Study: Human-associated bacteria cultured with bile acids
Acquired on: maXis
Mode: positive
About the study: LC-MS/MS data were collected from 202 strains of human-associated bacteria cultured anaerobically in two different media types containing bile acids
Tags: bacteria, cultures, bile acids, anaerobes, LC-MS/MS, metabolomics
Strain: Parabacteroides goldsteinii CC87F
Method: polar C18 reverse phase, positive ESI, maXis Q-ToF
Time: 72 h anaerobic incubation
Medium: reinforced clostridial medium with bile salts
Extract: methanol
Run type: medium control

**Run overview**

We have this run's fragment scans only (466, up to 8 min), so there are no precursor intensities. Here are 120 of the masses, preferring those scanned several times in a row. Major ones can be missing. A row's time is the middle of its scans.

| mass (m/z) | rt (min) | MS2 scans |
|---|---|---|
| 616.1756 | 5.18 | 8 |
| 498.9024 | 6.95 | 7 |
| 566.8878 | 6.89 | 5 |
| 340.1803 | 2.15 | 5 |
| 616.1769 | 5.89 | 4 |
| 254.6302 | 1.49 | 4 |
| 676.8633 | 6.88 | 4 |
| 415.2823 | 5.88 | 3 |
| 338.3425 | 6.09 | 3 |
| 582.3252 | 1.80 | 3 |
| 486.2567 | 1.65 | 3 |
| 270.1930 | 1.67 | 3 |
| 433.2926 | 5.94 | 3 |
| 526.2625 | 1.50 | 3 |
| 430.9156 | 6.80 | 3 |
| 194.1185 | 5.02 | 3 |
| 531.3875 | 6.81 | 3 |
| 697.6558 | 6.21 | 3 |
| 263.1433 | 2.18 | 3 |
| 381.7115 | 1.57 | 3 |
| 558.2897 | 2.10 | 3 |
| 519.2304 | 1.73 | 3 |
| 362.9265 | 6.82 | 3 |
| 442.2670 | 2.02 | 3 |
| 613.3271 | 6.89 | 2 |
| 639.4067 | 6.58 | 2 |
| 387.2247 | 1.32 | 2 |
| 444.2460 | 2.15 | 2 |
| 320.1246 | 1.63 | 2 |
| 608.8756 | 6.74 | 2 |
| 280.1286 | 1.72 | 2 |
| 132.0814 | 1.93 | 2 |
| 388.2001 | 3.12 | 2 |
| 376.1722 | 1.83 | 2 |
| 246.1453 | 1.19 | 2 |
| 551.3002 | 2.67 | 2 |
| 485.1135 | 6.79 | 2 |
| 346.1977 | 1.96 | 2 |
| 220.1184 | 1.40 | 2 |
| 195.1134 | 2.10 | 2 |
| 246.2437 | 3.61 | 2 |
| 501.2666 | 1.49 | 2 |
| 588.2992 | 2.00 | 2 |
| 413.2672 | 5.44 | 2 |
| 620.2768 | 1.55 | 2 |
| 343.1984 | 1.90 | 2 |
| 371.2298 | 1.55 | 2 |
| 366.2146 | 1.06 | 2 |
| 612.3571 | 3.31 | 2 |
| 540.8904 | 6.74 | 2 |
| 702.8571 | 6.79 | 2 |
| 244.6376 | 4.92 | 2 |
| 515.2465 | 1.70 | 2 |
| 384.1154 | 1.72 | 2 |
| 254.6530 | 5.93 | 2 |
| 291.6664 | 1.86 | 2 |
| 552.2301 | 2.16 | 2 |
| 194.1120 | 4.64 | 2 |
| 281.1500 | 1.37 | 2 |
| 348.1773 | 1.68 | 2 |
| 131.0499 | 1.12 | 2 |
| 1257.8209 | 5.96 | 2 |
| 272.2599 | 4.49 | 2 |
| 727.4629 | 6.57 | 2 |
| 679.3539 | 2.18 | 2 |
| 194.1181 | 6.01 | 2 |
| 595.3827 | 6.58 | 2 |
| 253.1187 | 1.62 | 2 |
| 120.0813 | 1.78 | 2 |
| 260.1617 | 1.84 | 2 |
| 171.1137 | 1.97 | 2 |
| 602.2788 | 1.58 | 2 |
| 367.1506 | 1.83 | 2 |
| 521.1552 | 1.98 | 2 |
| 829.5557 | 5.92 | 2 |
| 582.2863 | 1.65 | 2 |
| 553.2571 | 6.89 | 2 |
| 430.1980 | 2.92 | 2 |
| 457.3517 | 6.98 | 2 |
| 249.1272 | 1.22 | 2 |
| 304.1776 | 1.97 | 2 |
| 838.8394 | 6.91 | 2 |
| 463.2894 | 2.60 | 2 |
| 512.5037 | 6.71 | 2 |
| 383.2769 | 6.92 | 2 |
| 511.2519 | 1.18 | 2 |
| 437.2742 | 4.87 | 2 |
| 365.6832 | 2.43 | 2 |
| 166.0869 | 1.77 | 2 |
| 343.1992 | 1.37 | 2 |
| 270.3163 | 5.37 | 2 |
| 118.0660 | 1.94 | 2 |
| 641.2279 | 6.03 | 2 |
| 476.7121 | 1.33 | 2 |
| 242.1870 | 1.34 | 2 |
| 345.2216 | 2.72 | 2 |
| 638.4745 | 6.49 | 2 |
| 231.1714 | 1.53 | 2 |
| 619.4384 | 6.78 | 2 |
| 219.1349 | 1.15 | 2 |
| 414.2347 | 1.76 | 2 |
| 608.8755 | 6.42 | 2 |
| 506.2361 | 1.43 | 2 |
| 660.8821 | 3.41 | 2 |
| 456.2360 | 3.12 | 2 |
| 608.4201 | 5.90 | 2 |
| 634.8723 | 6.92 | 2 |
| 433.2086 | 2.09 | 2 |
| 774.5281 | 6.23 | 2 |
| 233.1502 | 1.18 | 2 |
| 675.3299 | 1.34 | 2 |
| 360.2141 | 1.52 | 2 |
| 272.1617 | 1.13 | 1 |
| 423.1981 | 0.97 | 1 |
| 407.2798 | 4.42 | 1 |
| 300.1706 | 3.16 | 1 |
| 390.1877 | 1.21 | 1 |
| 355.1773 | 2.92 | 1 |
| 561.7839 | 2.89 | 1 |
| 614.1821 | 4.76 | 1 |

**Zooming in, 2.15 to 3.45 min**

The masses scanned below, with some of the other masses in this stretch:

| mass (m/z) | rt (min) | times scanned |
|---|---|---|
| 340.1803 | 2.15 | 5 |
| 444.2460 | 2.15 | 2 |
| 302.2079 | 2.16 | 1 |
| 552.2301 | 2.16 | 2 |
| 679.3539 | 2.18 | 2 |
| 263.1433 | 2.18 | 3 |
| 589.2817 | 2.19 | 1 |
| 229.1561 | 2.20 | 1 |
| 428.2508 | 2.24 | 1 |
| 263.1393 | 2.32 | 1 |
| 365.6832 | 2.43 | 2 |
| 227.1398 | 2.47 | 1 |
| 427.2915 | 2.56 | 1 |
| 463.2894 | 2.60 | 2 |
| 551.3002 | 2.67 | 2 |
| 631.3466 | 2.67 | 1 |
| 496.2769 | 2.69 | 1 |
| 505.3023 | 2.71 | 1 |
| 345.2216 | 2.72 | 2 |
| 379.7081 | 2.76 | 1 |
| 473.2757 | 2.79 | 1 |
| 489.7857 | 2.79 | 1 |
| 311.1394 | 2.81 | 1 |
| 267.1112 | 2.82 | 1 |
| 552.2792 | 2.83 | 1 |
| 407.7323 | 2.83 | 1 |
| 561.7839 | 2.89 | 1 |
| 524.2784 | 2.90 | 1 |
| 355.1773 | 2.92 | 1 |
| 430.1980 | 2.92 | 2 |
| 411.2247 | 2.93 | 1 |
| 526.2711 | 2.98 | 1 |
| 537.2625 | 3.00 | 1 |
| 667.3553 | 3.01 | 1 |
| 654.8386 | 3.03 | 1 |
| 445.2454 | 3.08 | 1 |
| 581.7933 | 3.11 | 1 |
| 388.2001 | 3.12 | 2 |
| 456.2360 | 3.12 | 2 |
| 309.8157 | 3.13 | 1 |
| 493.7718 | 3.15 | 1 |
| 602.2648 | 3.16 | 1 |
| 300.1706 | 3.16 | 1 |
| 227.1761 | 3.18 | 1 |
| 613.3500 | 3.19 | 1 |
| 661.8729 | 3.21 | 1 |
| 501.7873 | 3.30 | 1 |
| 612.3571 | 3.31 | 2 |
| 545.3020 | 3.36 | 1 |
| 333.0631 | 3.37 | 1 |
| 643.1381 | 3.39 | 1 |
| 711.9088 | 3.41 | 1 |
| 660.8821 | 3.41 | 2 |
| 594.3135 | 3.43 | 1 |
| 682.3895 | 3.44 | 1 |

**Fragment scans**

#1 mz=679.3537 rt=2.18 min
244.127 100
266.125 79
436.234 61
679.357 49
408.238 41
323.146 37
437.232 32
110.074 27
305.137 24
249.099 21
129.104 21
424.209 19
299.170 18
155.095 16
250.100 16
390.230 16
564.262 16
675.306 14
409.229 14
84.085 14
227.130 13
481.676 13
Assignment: Ion formula probably C29H47N10O9+.
Assigned peaks: 227.130 = C13H15N4+; 249.099 = C11H13N4O3+; 266.125 = C11H16N5O3+; 564.262 = C24H36N8O8+•; 679.357 = precursor
Candidates for C29H46N10O9 [M+H]+, with the chance of each: CC(C)CC(NC(=O)CNC(=O)C(CCC(N)=O)NC(=O)C(N)Cc1cnc[nH]1)C(=O)N1CCCC1C(=O)NC(CCC(N)=O)C(=O)O, p=39%; something else, p=61%

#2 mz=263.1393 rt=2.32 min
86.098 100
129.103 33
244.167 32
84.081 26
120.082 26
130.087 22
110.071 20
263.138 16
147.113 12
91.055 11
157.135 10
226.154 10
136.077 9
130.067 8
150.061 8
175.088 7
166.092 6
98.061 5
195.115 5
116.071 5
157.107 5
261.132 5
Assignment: Ion formula probably C14H19N2O3+. This scan alone may not settle the call.

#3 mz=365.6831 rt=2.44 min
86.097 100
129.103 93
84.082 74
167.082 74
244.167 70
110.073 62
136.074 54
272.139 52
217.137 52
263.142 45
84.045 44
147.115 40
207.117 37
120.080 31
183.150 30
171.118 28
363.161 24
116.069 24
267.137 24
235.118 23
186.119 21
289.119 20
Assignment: Low-mass fragments fit 129.103 C6H13N2O+, 120.080 C8H10N+, 86.097 C5H12N+, 84.082 C5H10N+, 84.045 C4H6NO+.

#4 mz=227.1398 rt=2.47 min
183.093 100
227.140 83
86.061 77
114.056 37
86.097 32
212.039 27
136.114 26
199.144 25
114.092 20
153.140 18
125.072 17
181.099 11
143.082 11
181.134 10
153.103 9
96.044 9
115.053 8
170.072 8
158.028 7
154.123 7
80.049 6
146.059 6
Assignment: The ion is C11H19N2O3+.

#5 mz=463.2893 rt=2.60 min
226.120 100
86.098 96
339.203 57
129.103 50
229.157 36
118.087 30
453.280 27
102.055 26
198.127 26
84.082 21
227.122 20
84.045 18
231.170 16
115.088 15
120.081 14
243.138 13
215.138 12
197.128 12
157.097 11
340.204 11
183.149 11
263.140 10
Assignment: Low-mass fragments fit 120.081 C8H10N+, 118.087 C5H12NO2+, 102.055 C4H8NO2+, 84.082 C5H10N+, 84.045 C4H6NO+.

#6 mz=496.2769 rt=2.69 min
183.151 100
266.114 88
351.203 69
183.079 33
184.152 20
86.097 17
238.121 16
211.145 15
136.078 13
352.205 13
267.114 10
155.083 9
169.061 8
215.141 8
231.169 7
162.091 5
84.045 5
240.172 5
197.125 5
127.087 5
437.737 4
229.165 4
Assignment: C23H38N5O7+; most likely C23H37N5O7 as [M+H]+. No structure assigned.
Assigned peaks: 84.045 = C4H6NO+; 127.087 = C6H11N2O+; 162.091 = C10H12NO+; 169.061 = C7H9N2O3+; 183.079 = C11H9N3+•; 197.125 = C5H17N4O4+; 211.145 = C11H19N2O2+; 229.165 = C10H21N4O2+; 266.114 = C12H16N3O4+; 267.114 = C16H15N2O2+; 351.203 = C17H27N4O4+ (C6H11NO3 lost)
Candidates for C23H37N5O7 [M+H]+, with the chance of each: CCC(C)C(NC(=O)C1CCCN1C(=O)CNC(=O)C1CCC(=O)N1)C(=O)NC(C(=O)O)C(C)C (in silico), p=15%; CC(C)CC(NC(=O)C1CCCN1C(=O)CNC(=O)C1CCC(=O)N1)C(=O)NC(C(=O)O)C(C)C (in silico), p=4%; something else, p=81%

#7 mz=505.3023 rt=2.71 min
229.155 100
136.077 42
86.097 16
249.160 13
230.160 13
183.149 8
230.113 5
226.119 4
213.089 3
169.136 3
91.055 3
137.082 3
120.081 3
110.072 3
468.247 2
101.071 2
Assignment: Tentatively CCC(C)C(NC(=O)C1CCCN1C(=O)C(NC(=O)C(N)Cc1ccc(O)cc1)C(C)CC)C(=O)O or a related isomer (C26H40N4O6, [M+H]+).
Assigned peaks: 86.097 = C5H12N+; 136.077 = C8H10NO+; 183.149 = C10H19N2O+; 229.155 = C11H21N2O3+; 230.113 = C9H16N3O4+; 249.160 = C14H21N2O2+
Candidates for C26H40N4O6 [M+H]+, with the chance of each: CCC(C)C(NC(=O)C1CCCN1C(=O)C(NC(=O)C(N)Cc1ccc(O)cc1)C(C)CC)C(=O)O, p=38%; CCC(C)C(NC(=O)C1CCCN1C(=O)C(CC(C)C)NC(=O)C(N)Cc1ccc(O)cc1)C(=O)O (in silico), p=3%; CCC(C)C(NC(=O)C(N)Cc1ccc(O)cc1)C(=O)N1CCCC1C(=O)NC(CC(C)C)C(=O)O (in silico), p=3%; something else, p=56%

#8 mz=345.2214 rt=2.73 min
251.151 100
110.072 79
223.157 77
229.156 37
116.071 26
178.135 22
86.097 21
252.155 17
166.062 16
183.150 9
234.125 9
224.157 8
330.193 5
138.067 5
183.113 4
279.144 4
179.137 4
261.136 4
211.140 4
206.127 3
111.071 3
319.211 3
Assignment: Probably not a sample metabolite as such: magnesium adduct ion, MgC13H34N2O5Na+.

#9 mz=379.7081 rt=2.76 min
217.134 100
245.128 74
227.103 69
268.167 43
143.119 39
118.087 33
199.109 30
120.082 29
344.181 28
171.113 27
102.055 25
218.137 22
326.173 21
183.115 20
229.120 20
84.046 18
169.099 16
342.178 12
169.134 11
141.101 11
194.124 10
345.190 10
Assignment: Low-mass fragments fit 169.134 C9H17N2O+, 143.119 C7H15N2O+, 118.087 C5H12NO2+, 102.055 C4H8NO2+.

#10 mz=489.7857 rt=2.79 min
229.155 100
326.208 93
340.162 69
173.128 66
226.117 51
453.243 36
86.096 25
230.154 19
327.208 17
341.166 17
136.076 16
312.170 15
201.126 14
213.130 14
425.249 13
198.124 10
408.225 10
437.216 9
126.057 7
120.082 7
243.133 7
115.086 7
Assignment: Low-mass fragments fit 136.076 C8H10NO+, 120.082 C8H10N+, 86.096 C5H12N+.

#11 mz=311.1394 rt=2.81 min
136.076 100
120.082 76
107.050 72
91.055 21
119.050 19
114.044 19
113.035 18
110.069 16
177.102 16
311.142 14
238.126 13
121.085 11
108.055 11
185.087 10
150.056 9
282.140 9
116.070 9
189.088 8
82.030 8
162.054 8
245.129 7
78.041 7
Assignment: C18H19N2O3+; most likely C18H18N2O3 as [M+H]+. No structure assigned.
Assigned peaks: 91.055 = C7H7+; 107.050 = C7H7O+; 113.035 = C4H5N2O2+ (C14H14O lost); 116.070 = C5H10NO2+ (C13H9NO lost); 136.076 = C8H10NO+ (C10H9NO2 lost); 150.056 = C8H8NO2+ (C10H11NO lost); 162.054 = C9H8NO2+ (C9H11NO lost); 177.102 = C10H13N2O+ (C8H6O2 lost); 245.129 = C14H17N2O2+ (C4H2O lost); 311.142 = precursor
Candidates for C18H18N2O3 [M+H]+, with the chance of each: cyclo(L-Tyr-Phe), O=C1NC(Cc2ccc(O)cc2)C(=O)NC1Cc1ccccc1, p=22%; something else, p=78%

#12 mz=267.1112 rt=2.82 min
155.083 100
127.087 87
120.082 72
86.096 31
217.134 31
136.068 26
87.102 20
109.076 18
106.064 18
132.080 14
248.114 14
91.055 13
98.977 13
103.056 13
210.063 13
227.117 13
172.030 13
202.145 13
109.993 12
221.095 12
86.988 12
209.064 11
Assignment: Ion formula probably C14H16N2NaO2+. Another ion of the same compound would help confirm this.
Assigned peaks: 86.096 = C5H12N+ (C9H4NNaO2 lost); 91.055 = C7H7+ (C7H9N2NaO2 lost); 106.064 = C7H8N+ (C7H8NNaO2 lost); 109.076 = C6H9N2+ (C8H7NaO2 lost); 120.082 = C8H10N+ (C6H6NNaO2 lost); 127.087 = C6H11N2O+ (C8H5NaO lost); 132.080 = C9H10N+ (C5H6NNaO2 lost); 227.117 = C14H15N2O+ (HNaO lost)

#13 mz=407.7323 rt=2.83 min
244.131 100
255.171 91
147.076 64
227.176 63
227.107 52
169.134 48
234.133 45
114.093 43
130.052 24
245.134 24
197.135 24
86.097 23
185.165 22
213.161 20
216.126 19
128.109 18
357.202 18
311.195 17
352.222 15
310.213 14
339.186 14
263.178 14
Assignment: Low-mass fragments fit 169.134 C9H17N2O+, 147.076 C5H11N2O3+, 86.097 C5H12N+.

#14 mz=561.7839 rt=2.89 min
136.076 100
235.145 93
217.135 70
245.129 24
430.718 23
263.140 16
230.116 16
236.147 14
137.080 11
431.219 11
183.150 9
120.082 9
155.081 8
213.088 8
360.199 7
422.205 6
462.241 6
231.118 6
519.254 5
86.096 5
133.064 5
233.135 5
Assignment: Low-mass fragments fit 136.076 C8H10NO+, 86.096 C5H12N+.

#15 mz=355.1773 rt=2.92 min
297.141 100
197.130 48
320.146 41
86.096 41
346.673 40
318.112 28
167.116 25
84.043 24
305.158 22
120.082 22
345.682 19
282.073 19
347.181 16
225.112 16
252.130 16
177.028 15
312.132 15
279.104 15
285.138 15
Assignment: Ion formula probably C19H23N4O3+. This scan alone may not settle the call.

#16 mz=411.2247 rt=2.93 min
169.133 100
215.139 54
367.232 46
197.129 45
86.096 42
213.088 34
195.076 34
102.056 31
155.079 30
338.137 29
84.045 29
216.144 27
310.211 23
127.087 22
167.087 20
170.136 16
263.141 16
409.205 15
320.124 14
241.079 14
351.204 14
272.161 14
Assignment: Ion formula probably C19H31N4O6+. This scan alone may not settle the call.
Assigned peaks: 84.045 = C4H6NO+; 86.096 = C5H12N+; 102.056 = C4H8NO2+; 127.087 = C6H11N2O+; 169.133 = C9H17N2O+; 195.076 = C9H11N2O3+; 197.129 = C10H17N2O2+; 213.088 = C12H11N3O+•; 215.139 = C10H19N2O3+ (C9H12N2O3 lost); 263.141 = C17H17N3+•; 272.161 = C12H22N3O4+ (C7H9NO2 lost); 310.211 = C16H28N3O3+ (C3H3NO3 lost); 320.124 = C17H20O6+•; 351.204 = C17H27N4O4+ (C2H4O2 lost); 367.232 = C18H31N4O4+ (CO2 lost)

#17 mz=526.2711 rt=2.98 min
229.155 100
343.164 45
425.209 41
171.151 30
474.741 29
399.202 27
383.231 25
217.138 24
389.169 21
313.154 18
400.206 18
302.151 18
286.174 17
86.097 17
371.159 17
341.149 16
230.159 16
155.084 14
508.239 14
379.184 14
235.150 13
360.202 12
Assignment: Low-mass fragments fit 86.097 C5H12N+.

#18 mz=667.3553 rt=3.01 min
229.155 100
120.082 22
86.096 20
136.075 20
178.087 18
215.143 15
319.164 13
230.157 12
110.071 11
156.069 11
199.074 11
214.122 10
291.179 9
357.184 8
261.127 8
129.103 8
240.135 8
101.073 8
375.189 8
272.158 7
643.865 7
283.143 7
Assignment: Low-mass fragments fit 120.082 C8H10N+, 110.071 C5H8N3+, 86.096 C5H12N+.

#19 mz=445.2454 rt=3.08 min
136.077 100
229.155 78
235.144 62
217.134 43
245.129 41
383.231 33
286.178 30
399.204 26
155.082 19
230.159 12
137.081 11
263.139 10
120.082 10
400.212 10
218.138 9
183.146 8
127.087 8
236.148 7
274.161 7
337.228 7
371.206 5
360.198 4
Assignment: Neutral losses: C2H6O to 399.204. Low-mass fragments fit 136.077 C8H10NO+, 127.087 C6H11N2O+.

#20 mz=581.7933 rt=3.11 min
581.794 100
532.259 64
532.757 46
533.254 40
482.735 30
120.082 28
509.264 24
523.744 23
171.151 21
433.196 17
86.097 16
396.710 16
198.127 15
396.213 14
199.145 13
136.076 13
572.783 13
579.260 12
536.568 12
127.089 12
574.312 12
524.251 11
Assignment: Low-mass fragments fit 86.097 C5H12N+.

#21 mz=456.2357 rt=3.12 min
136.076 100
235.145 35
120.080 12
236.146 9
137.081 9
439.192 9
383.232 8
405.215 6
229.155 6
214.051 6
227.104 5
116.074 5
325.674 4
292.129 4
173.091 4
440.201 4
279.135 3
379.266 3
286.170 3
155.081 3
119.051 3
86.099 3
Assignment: Low-mass fragments fit 136.076 C8H10NO+, 120.080 C8H10N+.

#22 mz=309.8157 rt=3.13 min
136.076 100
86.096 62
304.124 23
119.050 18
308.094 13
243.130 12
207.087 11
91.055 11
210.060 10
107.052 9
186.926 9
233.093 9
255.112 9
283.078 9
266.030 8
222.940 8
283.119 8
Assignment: Low-mass fragments fit 86.096 C5H12N+.

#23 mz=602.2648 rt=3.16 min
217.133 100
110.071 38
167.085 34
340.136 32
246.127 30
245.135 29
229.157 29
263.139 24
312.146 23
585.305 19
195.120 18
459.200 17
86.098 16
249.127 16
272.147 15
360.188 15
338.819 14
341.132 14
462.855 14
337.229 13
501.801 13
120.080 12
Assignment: C29H40N5O7S+; most likely C29H39N5O7S as [M+H]+. No structure assigned. This scan alone may not settle the call.
Assigned peaks: 110.071 = C5H8N3+; 120.080 = C8H10N+; 195.120 = C12H19S+; 217.133 = C13H17N2O+; 245.135 = C16H21S+; 263.139 = C14H19N2O3+; 272.147 = C17H22NS+; 340.136 = C20H22NO2S+; 341.132 = C19H21N2O2S+; 360.188 = C14H26N5O6+
Candidates for C29H39N5O7S [M+H]+, with the chance of each: CSCCC(NC(=O)C1CCC(=O)N1)C(=O)N1CCCC1C(=O)NC(Cc1ccccc1)C(=O)N1CCCC1C(=O)O (in silico), p=18%; something else, p=82%

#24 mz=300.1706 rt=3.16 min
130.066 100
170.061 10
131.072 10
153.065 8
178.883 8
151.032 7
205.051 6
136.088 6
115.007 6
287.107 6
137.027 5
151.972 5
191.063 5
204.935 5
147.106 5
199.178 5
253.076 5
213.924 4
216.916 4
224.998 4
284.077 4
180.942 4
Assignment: Ion formula probably C17H22N3O2+.
Assigned peaks: 130.066 = C9H8N+ (C8H14N2O2 lost)

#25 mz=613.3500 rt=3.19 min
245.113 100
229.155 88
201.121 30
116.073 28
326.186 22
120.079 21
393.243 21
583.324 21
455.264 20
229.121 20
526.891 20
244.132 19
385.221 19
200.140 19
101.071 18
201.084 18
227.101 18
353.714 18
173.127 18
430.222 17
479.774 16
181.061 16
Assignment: Low-mass fragments fit 101.071 C4H9N2O+.

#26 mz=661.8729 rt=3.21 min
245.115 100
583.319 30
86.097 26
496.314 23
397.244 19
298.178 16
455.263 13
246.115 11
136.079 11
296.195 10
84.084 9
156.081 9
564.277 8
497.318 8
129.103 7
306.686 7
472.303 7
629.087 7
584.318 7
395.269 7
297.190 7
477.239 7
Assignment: Low-mass fragments fit 156.081 C11H10N+, 129.103 C6H13N2O+, 86.097 C5H12N+.

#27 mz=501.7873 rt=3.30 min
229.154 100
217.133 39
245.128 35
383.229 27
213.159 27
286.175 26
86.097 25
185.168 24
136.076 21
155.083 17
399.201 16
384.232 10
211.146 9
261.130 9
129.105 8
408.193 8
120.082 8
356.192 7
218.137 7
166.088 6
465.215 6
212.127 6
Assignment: Low-mass fragments fit 136.076 C8H10NO+, 86.097 C5H12N+.

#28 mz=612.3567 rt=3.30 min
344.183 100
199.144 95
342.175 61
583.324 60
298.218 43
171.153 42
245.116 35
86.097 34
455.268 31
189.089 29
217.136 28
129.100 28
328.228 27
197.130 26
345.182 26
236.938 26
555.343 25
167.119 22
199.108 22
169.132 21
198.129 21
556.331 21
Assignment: Low-mass fragments fit 167.119 C9H15N2O+, 86.097 C5H12N+.

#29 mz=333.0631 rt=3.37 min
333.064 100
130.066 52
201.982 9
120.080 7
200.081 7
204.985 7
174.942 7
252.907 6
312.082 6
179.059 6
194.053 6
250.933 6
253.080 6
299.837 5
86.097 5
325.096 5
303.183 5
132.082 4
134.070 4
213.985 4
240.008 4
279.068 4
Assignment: Ion formula probably C17H14KN2O3+. Another ion of the same compound would help confirm this.
Assigned peaks: 120.080 = C8H10N+; 130.066 = C9H8N+; 179.059 = C12H7N2+ (C5H7KO3 lost); 333.064 = precursor

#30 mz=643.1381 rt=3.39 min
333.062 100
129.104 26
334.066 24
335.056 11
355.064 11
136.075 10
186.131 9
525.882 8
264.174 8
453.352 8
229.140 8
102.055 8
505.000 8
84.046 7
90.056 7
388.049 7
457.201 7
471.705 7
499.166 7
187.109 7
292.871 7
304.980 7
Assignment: Ion formula probably C24H28N8NaO8S2+. This scan alone may not settle the call.
Assigned peaks: 102.055 = C4H8NO2+; 186.131 = C10H20NS+; 187.109 = C11H16NaO+

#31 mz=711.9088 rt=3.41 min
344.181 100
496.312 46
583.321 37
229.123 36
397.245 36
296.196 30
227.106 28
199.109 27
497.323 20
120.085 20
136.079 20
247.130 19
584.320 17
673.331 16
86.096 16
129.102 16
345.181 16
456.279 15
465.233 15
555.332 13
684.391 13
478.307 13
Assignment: Low-mass fragments fit 86.096 C5H12N+.

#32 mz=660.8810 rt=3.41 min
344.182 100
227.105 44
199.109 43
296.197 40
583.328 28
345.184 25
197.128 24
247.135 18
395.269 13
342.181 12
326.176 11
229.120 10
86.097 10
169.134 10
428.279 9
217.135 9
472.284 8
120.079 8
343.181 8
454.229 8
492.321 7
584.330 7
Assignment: Low-mass fragments fit 169.134 C9H17N2O+, 86.097 C5H12N+.

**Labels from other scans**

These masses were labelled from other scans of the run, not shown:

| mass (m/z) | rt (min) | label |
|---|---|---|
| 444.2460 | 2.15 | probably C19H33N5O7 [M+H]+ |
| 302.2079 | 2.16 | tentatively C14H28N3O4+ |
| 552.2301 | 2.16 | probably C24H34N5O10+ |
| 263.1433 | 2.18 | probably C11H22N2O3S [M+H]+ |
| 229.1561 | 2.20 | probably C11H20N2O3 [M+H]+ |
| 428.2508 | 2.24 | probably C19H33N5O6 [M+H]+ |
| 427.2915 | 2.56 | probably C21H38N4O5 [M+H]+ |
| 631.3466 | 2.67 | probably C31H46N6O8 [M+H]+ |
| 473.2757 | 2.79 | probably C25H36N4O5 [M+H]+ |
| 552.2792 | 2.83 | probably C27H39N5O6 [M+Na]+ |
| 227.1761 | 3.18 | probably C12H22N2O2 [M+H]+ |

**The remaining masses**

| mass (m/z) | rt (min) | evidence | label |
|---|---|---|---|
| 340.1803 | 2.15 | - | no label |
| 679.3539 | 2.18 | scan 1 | tentatively C29H47N10O9+ |
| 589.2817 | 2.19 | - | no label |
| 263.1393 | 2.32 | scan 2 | tentatively C14H19N2O3+ |
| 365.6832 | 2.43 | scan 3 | no label |
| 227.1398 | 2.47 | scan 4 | probably C11H19N2O3+ |
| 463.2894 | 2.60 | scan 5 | no label |
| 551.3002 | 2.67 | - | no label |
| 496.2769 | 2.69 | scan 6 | probably C23H37N5O7 [M+H]+ |
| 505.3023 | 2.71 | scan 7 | tentatively CCC(C)C(NC(=O)C1CCCN1C(=O)C(NC(=O)C(N)Cc1ccc(O)cc1)C(C)CC)C(=O)O or an isomer, C26H40N4O6 [M+H]+ |
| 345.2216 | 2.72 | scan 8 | probably a magnesium adduct ion |
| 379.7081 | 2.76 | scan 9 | no label |
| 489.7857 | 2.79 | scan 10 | no label |
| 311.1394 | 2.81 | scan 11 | probably C18H18N2O3 [M+H]+ |
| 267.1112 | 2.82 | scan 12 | tentatively C14H16N2NaO2+ |
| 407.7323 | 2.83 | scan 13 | no label |
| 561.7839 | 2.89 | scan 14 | no label |
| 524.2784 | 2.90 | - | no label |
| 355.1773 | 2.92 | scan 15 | tentatively C19H23N4O3+ |
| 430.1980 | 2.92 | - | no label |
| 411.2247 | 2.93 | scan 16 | tentatively C19H31N4O6+ |
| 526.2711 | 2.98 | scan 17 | no label |
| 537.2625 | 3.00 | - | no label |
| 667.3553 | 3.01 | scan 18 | no label |
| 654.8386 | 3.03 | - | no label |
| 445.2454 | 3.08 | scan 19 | no label |
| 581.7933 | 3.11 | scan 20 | no label |
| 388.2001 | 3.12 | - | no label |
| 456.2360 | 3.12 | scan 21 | no label |
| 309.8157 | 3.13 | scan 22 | no label |
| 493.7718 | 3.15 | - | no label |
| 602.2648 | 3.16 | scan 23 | probably C29H39N5O7S [M+H]+ |
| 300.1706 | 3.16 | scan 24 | tentatively C17H22N3O2+ |
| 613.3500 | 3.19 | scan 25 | no label |
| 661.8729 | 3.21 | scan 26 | no label |
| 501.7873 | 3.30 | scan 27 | no label |
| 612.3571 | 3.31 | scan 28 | no label |
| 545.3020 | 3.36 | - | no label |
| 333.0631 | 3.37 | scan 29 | tentatively C17H14KN2O3+ |
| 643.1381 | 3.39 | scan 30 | tentatively C24H28N8NaO8S2+ |
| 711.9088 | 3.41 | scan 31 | no label |
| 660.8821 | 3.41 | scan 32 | no label |
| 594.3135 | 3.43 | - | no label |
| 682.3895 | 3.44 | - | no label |